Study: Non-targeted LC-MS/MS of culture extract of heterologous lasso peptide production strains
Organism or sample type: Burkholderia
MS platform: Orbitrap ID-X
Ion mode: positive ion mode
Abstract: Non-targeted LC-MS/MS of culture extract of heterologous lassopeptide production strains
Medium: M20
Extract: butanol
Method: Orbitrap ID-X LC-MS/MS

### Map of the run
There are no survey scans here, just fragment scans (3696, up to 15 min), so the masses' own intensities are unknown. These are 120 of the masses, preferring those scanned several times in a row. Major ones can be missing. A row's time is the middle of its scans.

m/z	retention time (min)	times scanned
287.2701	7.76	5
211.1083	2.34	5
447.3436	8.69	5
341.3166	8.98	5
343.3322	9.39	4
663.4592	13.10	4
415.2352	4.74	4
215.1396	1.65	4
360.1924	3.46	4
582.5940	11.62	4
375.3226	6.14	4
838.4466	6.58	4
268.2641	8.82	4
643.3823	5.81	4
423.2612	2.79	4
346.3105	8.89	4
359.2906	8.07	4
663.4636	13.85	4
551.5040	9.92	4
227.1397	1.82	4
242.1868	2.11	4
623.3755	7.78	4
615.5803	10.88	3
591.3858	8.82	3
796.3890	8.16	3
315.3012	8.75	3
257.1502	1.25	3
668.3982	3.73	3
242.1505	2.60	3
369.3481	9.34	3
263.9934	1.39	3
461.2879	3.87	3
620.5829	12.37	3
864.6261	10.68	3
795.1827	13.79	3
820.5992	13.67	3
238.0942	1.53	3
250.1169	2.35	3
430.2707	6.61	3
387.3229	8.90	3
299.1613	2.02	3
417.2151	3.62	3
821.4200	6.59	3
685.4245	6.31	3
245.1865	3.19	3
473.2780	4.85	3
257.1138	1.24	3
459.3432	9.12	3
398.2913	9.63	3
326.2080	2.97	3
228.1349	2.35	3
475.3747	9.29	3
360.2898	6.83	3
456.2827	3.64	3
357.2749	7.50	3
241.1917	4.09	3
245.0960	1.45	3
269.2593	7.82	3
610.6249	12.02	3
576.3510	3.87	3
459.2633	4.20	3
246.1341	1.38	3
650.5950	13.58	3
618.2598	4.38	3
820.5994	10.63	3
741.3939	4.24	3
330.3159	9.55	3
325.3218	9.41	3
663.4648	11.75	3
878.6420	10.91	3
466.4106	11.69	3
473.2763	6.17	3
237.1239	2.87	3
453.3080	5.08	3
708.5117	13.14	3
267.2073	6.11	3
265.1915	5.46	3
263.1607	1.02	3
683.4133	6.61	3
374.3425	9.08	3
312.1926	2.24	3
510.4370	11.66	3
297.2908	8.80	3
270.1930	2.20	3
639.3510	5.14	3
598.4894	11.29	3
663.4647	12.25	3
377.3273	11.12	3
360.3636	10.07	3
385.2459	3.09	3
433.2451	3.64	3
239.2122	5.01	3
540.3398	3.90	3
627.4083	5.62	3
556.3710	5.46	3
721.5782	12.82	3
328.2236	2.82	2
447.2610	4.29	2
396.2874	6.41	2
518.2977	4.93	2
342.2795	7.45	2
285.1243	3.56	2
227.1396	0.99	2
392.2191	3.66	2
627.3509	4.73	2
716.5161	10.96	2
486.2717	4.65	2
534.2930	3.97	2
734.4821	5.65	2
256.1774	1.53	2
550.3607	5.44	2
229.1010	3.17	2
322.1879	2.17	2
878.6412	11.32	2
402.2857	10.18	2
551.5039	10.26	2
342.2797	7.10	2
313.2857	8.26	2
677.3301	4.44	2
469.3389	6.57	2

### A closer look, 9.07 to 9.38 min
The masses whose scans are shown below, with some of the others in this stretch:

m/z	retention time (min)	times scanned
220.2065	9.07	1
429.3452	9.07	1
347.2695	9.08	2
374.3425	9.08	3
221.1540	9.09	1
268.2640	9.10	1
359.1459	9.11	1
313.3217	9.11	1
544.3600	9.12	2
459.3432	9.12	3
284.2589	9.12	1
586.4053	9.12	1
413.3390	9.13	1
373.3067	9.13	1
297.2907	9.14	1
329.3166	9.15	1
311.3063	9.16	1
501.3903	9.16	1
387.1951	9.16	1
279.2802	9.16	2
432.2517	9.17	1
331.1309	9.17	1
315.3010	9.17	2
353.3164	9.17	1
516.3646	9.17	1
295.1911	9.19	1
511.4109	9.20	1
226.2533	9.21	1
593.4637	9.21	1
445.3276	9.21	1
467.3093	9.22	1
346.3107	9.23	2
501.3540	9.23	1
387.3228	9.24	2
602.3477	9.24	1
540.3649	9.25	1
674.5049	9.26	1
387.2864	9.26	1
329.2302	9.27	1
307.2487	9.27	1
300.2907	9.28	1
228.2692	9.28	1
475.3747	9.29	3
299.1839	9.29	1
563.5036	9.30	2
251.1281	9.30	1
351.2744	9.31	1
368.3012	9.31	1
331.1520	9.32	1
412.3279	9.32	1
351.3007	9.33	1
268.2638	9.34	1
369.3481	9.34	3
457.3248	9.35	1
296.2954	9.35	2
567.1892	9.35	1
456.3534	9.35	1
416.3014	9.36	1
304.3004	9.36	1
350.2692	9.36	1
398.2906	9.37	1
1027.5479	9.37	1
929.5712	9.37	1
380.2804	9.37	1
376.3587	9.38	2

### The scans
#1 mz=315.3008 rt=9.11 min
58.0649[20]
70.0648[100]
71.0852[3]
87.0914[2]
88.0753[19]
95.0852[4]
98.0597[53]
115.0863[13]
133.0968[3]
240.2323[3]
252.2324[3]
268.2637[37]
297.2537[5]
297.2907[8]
Ion formula C18H39N2O2+; adduct and structure open.
Peak assignments: 58.0649 C3H8N+; 70.0648 C4H8N+; 88.0753 C4H10NO+; 98.0597 C5H8NO+; 115.0863 C5H11N2O+; 268.2637 C17H34NO+ (CH5NO lost); 297.2907 C18H37N2O+ (H2O lost)

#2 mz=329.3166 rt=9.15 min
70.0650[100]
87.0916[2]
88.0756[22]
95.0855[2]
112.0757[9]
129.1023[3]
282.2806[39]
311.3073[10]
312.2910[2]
C19H41N2O2+; most likely C19H40N2O2 as [M+H]+. No structure assigned.
Peak assignments: 70.0650 C4H8N+; 88.0756 C4H10NO+; 112.0757 C6H10NO+

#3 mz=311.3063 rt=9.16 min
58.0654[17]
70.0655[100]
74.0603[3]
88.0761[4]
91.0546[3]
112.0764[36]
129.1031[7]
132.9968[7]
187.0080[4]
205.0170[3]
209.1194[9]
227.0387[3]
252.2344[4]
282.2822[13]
Appears at about the same time as scan 2, and the two masses fit one molecule, C19H40N2O2, as [M+H]+ there and [M+H-H2O]+ here. That would make the ion C19H39N2O+.
Peak assignments: 58.0654 C3H8N+; 70.0655 C4H8N+; 112.0764 C6H10NO+; 129.1031 C6H13N2O+

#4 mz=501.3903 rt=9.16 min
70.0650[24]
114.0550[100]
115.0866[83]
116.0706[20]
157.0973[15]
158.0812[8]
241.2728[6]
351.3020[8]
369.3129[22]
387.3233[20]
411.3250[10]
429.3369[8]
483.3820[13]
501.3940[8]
Ion formula probably C27H53N2O6+.
Peak assignments: 70.0650 C4H8N+; 114.0550 C5H8NO2+; 115.0866 C5H11N2O+; 116.0706 C5H10NO2+; 157.0973 C7H13N2O2+; 158.0812 C7H12NO3+; 351.3020 C21H39N2O2+; 369.3129 C21H41N2O3+; 387.3233 C21H43N2O4+; 501.3940 precursor

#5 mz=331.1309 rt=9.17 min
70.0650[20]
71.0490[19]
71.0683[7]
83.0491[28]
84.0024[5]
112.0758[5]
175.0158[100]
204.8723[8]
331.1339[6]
Fragments with one fitting formula: 83.0491 C5H7O+, 71.0490 C4H7O+, 70.0650 C4H8N+. Commonly read as 70.0650 (proline immonium), though other structures fit. Formula candidates: C12H24N2NaO5S+ 0.13. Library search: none.

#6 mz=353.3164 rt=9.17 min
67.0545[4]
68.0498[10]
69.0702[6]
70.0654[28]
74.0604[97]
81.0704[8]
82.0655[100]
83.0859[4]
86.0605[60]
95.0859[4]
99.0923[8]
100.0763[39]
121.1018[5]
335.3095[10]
Ion formula probably C21H41N2O2+. This scan alone may not settle the call.
Peak assignments: 68.0498 C4H6N+; 69.0702 C5H9+; 70.0654 C4H8N+; 74.0604 C3H8NO+; 81.0704 C6H9+; 82.0655 C5H8N+; 86.0605 C4H8NO+; 95.0859 C7H11+; 99.0923 C5H11N2+; 100.0763 C5H10NO+; 121.1018 C9H13+

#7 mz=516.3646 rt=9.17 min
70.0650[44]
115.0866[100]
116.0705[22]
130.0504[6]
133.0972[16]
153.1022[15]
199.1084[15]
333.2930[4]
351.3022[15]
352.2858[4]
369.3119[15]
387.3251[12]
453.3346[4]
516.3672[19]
Ion formula probably C29H51NNaO5+. Another ion of the same compound would help confirm this.

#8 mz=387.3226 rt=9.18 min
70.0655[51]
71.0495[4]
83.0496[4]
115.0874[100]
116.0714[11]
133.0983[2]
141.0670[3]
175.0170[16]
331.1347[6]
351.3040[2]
Ion formula C21H43N2O4+; adduct and structure open. Class: Carboxylic acids and derivatives.
Peak assignments: 70.0655 C4H8N+; 83.0496 C5H7O+; 115.0874 C5H11N2O+; 116.0714 C5H10NO2+

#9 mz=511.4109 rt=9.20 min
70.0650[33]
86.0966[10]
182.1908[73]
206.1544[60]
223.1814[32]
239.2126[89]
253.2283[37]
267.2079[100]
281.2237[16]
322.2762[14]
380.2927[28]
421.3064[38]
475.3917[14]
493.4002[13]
Ion formula probably C29H55N2O5+.
Peak assignments: 70.0650 C4H8N+; 86.0966 C5H12N+; 182.1908 C12H24N+; 206.1544 C13H20NO+; 223.1814 C13H23N2O+; 239.2126 C14H27N2O+; 253.2283 C15H29N2O+; 267.2079 C15H27N2O2+; 281.2237 C16H29N2O2+; 380.2927 C23H40O4+•; 475.3917 C29H51N2O3+ (2 H2O lost); 493.4002 C29H53N2O4+ (H2O lost)

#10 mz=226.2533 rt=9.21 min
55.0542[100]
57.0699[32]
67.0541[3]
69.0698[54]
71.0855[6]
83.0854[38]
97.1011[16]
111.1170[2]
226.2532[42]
Ion formula C15H32N+; adduct and structure open.
Peak assignments: 55.0542 C4H7+; 57.0699 C4H9+; 69.0698 C5H9+; 71.0855 C5H11+; 83.0854 C6H11+; 97.1011 C7H13+; 226.2532 precursor

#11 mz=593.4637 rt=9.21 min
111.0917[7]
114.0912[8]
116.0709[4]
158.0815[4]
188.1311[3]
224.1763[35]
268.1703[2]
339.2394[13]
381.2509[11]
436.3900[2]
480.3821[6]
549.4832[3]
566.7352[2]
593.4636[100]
Fragments with one fitting formula: 158.0815 C7H12NO3+, 116.0709 C5H10NO2+, 111.0917 C6H11N2+. No confident formula. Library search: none.

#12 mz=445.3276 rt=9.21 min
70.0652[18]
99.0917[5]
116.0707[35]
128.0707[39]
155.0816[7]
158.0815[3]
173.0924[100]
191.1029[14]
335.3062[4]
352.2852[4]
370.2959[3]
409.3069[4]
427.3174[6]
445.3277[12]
C23H45N2O6+; most likely C23H44N2O6 as [M+H]+. No structure assigned. Class: Carboxylic acids and derivatives.
Peak assignments: 70.0652 C4H8N+; 99.0917 C5H11N2+; 116.0707 C5H10NO2+; 128.0707 C6H10NO2+; 155.0816 C7H11N2O2+; 173.0924 C7H13N2O3+; 191.1029 C7H15N2O4+; 409.3069 C23H41N2O4+ (2 H2O lost); 427.3174 C23H43N2O5+ (H2O lost); 445.3277 precursor

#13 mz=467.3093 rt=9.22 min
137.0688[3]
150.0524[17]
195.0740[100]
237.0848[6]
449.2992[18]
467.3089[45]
Elutes with scan 12, and together they fit one molecule, C23H44N2O6, as [M+H]+ there and [M+Na]+ here. That would make the ion C23H44N2NaO6+.
Peak assignments: 150.0524 C6H9NNaO2+; 195.0740 C7H12N2NaO3+; 237.0848 C9H14N2NaO4+; 449.2992 C23H42N2NaO5+ (H2O lost); 467.3089 precursor

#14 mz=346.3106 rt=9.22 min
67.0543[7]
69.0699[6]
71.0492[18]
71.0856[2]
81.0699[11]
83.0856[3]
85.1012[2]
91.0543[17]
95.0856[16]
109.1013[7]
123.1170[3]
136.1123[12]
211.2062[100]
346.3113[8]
C23H40NO+; most likely C23H40NO as [M]+. No structure assigned. Class: Benzene and substituted derivatives.
Peak assignments: 67.0543 C5H7+; 69.0699 C5H9+; 71.0492 C4H7O+; 81.0699 C6H9+; 91.0543 C7H7+; 95.0856 C7H11+; 109.1013 C8H13+; 136.1123 C9H14N+; 211.2062 C14H27O+; 346.3113 precursor
Ranked candidates for C23H40NO [M]+: CCCCCCCCCCC(=O)CCC[N+](C)(C)Cc1ccccc1 (in silico) (0.17); something else (0.83)

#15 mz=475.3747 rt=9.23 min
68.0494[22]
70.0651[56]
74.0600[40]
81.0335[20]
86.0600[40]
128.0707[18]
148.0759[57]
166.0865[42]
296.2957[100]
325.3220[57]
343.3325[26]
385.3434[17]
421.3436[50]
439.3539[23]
C25H51N2O6+; most likely C25H50N2O6 as [M+H]+. No structure assigned.
Peak assignments: 68.0494 C4H6N+; 70.0651 C4H8N+; 74.0600 C3H8NO+; 81.0335 C5H5O+; 86.0600 C4H8NO+; 128.0707 C6H10NO2+; 148.0759 C9H10NO+; 166.0865 C9H12NO2+; 296.2957 C19H38NO+; 325.3220 C20H41N2O+; 343.3325 C20H43N2O2+; 385.3434 C22H45N2O3+ (C3H6O3 lost); 421.3436 C25H45N2O3+ (3 H2O lost); 439.3539 C25H47N2O4+ (2 H2O lost)

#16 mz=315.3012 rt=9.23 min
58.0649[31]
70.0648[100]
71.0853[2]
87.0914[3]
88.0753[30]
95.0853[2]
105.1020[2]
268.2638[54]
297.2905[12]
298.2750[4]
C18H39N2O2+; most likely C18H38N2O2 as [M+H]+. No structure assigned.
Peak assignments: 58.0649 C3H8N+; 70.0648 C4H8N+; 88.0753 C4H10NO+; 268.2638 C17H34NO+ (CH5NO lost); 297.2905 C18H37N2O+ (H2O lost)

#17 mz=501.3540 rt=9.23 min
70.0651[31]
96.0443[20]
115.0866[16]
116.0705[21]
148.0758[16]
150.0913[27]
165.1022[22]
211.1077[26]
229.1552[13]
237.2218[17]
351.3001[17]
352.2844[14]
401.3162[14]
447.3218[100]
Ion formula probably C26H49N2O7+.
Peak assignments: 70.0651 C4H8N+; 96.0443 C5H6NO+; 115.0866 C5H11N2O+; 116.0705 C5H10NO2+; 148.0758 C9H10NO+; 150.0913 C9H12NO+; 165.1022 C9H13N2O+; 211.1077 C10H15N2O3+; 229.1552 C11H21N2O3+; 237.2218 C16H29O+; 351.3001 C21H39N2O2+; 352.2844 C21H38NO3+; 401.3162 C25H41N2O2+; 447.3218 C26H43N2O4+ (3 H2O lost)

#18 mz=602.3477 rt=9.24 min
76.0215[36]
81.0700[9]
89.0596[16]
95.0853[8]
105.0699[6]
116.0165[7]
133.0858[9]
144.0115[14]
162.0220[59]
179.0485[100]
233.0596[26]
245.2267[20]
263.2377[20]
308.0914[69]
Ion formula probably C29H52N3O8S+. Class: Carboxylic acids and derivatives.
Peak assignments: 76.0215 C2H6NS+; 81.0700 C6H9+; 95.0853 C7H11+; 105.0699 C8H9+; 116.0165 C4H6NOS+; 144.0115 C5H6NO2S+; 162.0220 C5H8NO3S+; 245.2267 C18H29+; 263.2377 C18H31O+

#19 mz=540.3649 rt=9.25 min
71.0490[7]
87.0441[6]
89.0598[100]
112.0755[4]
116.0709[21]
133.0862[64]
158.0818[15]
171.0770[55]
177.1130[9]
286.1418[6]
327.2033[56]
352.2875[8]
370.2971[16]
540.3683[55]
Fragments with one fitting formula: 158.0818 C7H12NO3+, 133.0862 C6H13O3+, 116.0709 C5H10NO2+, 89.0598 C4H9O2+, 87.0441 C4H7O2+, 71.0490 C4H7O+. Commonly read as 133.0862 (polyethylene glycol unit), 89.0598 (polyethylene glycol unit), though other structures fit. Formula candidates: C28H50N3O7+ 0.30. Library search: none.

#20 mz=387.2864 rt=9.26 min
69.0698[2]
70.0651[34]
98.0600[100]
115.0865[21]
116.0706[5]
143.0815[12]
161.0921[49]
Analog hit: FA 14:1 amide of aminoadipate | [M+H]+ | delta +17.0265 | +H3N. Ion formula C20H39N2O5+. Treat the relationship as a lead only.
Peak assignments: 69.0698 C5H9+; 70.0651 C4H8N+; 98.0600 C5H8NO+; 115.0865 C5H11N2O+; 116.0706 C5H10NO2+; 143.0815 C6H11N2O2+; 161.0921 C6H13N2O3+

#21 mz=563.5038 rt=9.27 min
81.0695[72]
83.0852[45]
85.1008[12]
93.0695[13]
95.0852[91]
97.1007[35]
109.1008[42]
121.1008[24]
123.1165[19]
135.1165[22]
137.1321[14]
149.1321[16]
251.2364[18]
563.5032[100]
Ion formula C36H67O4+; adduct and structure open. Class: Glycerolipids.
Peak assignments: 81.0695 C6H9+; 83.0852 C6H11+; 85.1008 C6H13+; 93.0695 C7H9+; 95.0852 C7H11+; 97.1007 C7H13+; 109.1008 C8H13+; 121.1008 C9H13+; 123.1165 C9H15+; 135.1165 C10H15+; 137.1321 C10H17+; 149.1321 C11H17+; 251.2364 C17H31O+; 563.5032 precursor

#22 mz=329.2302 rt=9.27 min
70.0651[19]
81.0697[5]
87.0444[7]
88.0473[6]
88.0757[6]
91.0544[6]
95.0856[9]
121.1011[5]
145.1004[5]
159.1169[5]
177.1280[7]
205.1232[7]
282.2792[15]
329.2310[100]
Fragments with one fitting formula: 159.1169 C12H15+, 145.1004 C11H13+, 121.1011 C9H13+, 95.0856 C7H11+, 91.0544 C7H7+, 88.0757 C4H10NO+, 87.0444 C4H7O2+, 81.0697 C6H9+, 70.0651 C4H8N+. Commonly read as 91.0544 (benzyl or tropylium), 70.0651 (proline immonium), though other structures fit. No confident formula. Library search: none.

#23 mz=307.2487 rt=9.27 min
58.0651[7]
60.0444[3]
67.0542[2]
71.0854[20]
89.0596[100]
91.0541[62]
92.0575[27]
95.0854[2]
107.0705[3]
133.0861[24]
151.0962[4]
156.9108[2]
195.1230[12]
[M+H]+ of C16H34O5; best candidate, uncertain: CCCCCCCCOCCOCCOCCOCCO.
Peak assignments: 71.0854 C5H11+; 89.0596 C4H9O2+; 91.0541 C7H7+; 133.0861 C6H13O3+; 195.1230 C8H19O5+
Ranked candidates for C16H34O5 [M+H]+: CCCCCCCCOCCOCCOCCOCCO (0.69); something else (0.31)

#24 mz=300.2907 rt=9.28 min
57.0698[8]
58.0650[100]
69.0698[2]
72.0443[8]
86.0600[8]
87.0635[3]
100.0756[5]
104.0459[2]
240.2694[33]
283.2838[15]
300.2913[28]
Ion formula C18H38NO2+; adduct and structure open.
Peak assignments: 57.0698 C4H9+; 58.0650 C3H8N+; 72.0443 C3H6NO+; 86.0600 C4H8NO+; 100.0756 C5H10NO+; 240.2694 C16H34N+ (C2H4O2 lost); 300.2913 precursor
Ranked candidates: acetyloxy-dimethyl-tetradecylazanium, CCCCCCCCCCCCCC[N+](C)(C)OC(C)=O as [M]+ (0.05); 2-[dimethyl(tetradecyl)azaniumyl]acetate, CCCCCCCCCCCCCC[N+](C)(C)CC(=O)[O-] as [M+H]+ (0.05); something else (0.90)

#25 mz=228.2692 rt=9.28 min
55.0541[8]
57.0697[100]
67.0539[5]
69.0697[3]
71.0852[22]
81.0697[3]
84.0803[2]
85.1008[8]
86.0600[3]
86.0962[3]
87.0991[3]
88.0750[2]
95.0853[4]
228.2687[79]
Ion formula C15H34N+; adduct and structure open.
Peak assignments: 55.0541 C4H7+; 57.0697 C4H9+; 71.0852 C5H11+; 85.1008 C6H13+; 228.2687 precursor

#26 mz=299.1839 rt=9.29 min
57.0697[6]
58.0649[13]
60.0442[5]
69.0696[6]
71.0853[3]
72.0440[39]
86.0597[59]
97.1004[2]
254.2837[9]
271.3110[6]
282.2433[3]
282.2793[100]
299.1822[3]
Fragments with one fitting formula: 86.0597 C4H8NO+, 72.0440 C3H6NO+, 69.0696 C5H9+, 58.0649 C3H8N+, 57.0697 C4H9+. No confident formula. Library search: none.

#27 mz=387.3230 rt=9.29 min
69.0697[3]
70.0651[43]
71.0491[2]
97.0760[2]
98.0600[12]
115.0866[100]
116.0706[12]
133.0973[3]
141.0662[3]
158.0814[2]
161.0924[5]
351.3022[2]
[M+H]+ of C21H42N2O4. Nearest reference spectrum 3-hydroxyhexadecanoyl ornithine, CCCCCCCCCCCCCC(O)CC(=O)NC(CCCN)C(=O)O; the fit is partial, so an isomer is as likely. Chain isomers are possible.
Peak assignments: 69.0697 C5H9+; 70.0651 C4H8N+; 98.0600 C5H8NO+; 115.0866 C5H11N2O+; 116.0706 C5H10NO2+; 133.0973 C5H13N2O2+; 351.3022 C21H39N2O2+ (2 H2O lost)

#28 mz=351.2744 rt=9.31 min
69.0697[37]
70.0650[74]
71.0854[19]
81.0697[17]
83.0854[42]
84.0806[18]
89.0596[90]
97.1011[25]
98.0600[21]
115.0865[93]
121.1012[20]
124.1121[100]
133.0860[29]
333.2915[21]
Fragments with one fitting formula: 133.0860 C6H13O3+, 124.1121 C8H14N+, 121.1012 C9H13+, 115.0865 C5H11N2O+, 98.0600 C5H8NO+, 97.1011 C7H13+, 89.0596 C4H9O2+, 84.0806 C5H10N+, 83.0854 C6H11+, 81.0697 C6H9+, 71.0854 C5H11+, 70.0650 C4H8N+, 69.0697 C5H9+. Commonly read as 133.0860 (polyethylene glycol unit), 89.0596 (polyethylene glycol unit), 84.0806 (lysine or pipecolate immonium), though other structures fit. No confident formula. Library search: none.

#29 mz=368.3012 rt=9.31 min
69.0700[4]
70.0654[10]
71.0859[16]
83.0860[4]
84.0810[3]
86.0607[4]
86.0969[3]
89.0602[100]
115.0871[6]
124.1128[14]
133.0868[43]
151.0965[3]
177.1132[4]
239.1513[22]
[M+NH4]+ of C18H38O6; best candidate, uncertain: 3,6,9,12,15-Pentaoxatricosan-1-ol, CCCCCCCCOCCOCCOCCOCCOCCO.
Peak assignments: 71.0859 C5H11+; 89.0602 C4H9O2+; 133.0868 C6H13O3+
Ranked candidates for C18H38O6 [M+NH4]+: 3,6,9,12,15-Pentaoxatricosan-1-ol, CCCCCCCCOCCOCCOCCOCCOCCO (0.69); something else (0.31)

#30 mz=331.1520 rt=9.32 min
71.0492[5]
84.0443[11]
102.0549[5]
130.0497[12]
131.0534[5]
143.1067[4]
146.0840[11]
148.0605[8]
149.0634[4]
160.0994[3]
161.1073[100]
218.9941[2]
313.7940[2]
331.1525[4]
Fragments with one fitting formula: 161.1073 C10H13N2+, 130.0497 C5H8NO3+, 84.0443 C4H6NO+, 71.0492 C4H7O+. No confident formula. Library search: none.

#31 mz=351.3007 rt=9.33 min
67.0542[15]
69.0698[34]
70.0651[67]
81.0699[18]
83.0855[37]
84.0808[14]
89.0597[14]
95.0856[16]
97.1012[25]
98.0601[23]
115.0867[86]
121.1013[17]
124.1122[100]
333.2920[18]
Ion formula probably C21H39N2O2+.
Peak assignments: 67.0542 C5H7+; 69.0698 C5H9+; 70.0651 C4H8N+; 81.0699 C6H9+; 83.0855 C6H11+; 84.0808 C5H10N+; 95.0856 C7H11+; 97.1012 C7H13+; 98.0601 C5H8NO+; 115.0867 C5H11N2O+; 121.1013 C9H13+; 124.1122 C8H14N+

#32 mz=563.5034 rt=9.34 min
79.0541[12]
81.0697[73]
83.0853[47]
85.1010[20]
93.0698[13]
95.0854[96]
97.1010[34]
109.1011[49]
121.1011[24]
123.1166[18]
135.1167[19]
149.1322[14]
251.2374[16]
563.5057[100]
C36H67O4+; most likely C36H68O5 as [M+H-H2O]+. No structure assigned.
Peak assignments: 79.0541 C6H7+; 81.0697 C6H9+; 83.0853 C6H11+; 85.1010 C6H13+; 93.0698 C7H9+; 95.0854 C7H11+; 97.1010 C7H13+; 109.1011 C8H13+; 121.1011 C9H13+; 123.1166 C9H15+; 135.1167 C10H15+; 149.1322 C11H17+; 251.2374 C17H31O+; 563.5057 precursor

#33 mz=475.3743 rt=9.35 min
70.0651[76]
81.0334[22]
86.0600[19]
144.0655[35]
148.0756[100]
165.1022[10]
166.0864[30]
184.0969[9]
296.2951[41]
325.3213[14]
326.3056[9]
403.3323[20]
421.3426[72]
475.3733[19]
C25H51N2O6+; most likely C25H50N2O6 as [M+H]+. No structure assigned.
Peak assignments: 70.0651 C4H8N+; 81.0334 C5H5O+; 86.0600 C4H8NO+; 144.0655 C6H10NO3+; 148.0756 C9H10NO+; 165.1022 C9H13N2O+; 166.0864 C9H12NO2+; 184.0969 C9H14NO3+; 296.2951 C19H38NO+; 325.3213 C20H41N2O+; 326.3056 C20H40NO2+; 403.3323 C25H43N2O2+; 421.3426 C25H45N2O3+ (3 H2O lost); 475.3733 precursor

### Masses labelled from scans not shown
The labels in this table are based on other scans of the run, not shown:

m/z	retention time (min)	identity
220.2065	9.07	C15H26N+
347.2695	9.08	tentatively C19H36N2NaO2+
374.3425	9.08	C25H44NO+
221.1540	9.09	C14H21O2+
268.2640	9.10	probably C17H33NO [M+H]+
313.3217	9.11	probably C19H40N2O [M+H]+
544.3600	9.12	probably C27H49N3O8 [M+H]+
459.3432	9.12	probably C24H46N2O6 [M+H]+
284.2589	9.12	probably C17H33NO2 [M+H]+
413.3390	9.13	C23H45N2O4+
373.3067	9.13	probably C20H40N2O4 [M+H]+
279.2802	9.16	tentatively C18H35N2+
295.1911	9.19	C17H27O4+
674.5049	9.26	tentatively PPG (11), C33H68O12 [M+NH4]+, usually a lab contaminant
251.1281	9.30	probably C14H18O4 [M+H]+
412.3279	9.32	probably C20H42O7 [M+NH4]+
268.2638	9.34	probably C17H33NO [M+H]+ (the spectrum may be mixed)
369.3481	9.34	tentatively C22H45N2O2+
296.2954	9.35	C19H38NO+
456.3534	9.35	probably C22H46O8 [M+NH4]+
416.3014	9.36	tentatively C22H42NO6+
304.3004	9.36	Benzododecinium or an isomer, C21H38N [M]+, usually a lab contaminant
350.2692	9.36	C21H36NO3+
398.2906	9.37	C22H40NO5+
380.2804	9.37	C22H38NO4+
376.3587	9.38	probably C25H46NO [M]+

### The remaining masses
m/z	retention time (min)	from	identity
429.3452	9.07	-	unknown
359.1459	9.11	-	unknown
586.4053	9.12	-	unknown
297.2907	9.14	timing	probably [M+H-H2O]+ of the molecule that gives 315.3010 (C18H38N2O2)
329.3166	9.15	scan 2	probably C19H40N2O2 [M+H]+
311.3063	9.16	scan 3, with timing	probably [M+H-H2O]+ of the molecule that gives 329.3166 (C19H40N2O2)
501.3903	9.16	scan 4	tentatively C27H53N2O6+
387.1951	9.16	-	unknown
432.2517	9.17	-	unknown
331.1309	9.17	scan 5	unknown
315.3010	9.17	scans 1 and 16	probably C18H38N2O2 [M+H]+
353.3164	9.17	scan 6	tentatively C21H41N2O2+
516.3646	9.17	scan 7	tentatively C29H51NNaO5+
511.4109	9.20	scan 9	tentatively C29H55N2O5+
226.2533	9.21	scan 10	C15H32N+
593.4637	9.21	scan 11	unknown
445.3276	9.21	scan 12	probably C23H44N2O6 [M+H]+
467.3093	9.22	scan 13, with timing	probably [M+Na]+ of the molecule that gives 445.3276 (C23H44N2O6)
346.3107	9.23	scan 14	probably C23H40NO [M]+
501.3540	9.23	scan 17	tentatively C26H49N2O7+
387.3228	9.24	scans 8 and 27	tentatively 3-hydroxyhexadecanoyl ornithine or an isomer, C21H42N2O4 [M+H]+
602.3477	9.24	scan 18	tentatively C29H52N3O8S+
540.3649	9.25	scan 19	unknown
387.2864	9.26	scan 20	C20H39N2O5+
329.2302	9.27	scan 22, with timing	probably [M+Na]+ of the molecule that gives 307.2487 (tentatively CCCCCCCCOCCOCCOCCOCCO), usually a lab contaminant
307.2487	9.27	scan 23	tentatively CCCCCCCCOCCOCCOCCOCCO, C16H34O5 [M+H]+, usually a lab contaminant
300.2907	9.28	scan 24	C18H38NO2+
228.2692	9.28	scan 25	C15H34N+
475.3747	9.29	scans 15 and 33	probably C25H50N2O6 [M+H]+
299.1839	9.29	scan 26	unknown
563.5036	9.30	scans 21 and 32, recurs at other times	probably C36H68O5 [M+H-H2O]+ (perhaps background, or a peak's tail)
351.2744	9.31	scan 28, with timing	probably [M+H]+ of the molecule that gives 368.3012 (tentatively 3,6,9,12,15-Pentaoxatricosan-1-ol), usually a lab contaminant
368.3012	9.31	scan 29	tentatively 3,6,9,12,15-Pentaoxatricosan-1-ol, C18H38O6 [M+NH4]+, usually a lab contaminant
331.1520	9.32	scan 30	unknown
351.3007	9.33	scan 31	tentatively C21H39N2O2+
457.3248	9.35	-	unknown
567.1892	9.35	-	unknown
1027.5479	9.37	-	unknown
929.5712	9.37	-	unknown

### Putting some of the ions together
- At 9.15 min, 2 masses probably come from one molecule, C19H40N2O2: 329.3166 [M+H]+ and 311.3063 [M+H-H2O]+.
- At 9.17 min, 2 masses probably come from one molecule, C18H38N2O2: 315.3010 [M+H]+ and 297.2907 [M+H-H2O]+.
- At 9.21 min, 2 masses probably come from one molecule, C23H44N2O6: 445.3276 [M+H]+ and 467.3093 [M+Na]+.
- At 9.27 min, 2 masses probably come from one molecule, tentatively CCCCCCCCOCCOCCOCCOCCO (C16H34O5), usually a lab contaminant: 307.2487 [M+H]+ and 329.2302 [M+Na]+.
- At 9.31 min, 2 masses probably come from one molecule, tentatively 3,6,9,12,15-Pentaoxatricosan-1-ol (C18H38O6), usually a lab contaminant: 368.3012 [M+NH4]+ and 351.2744 [M+H]+.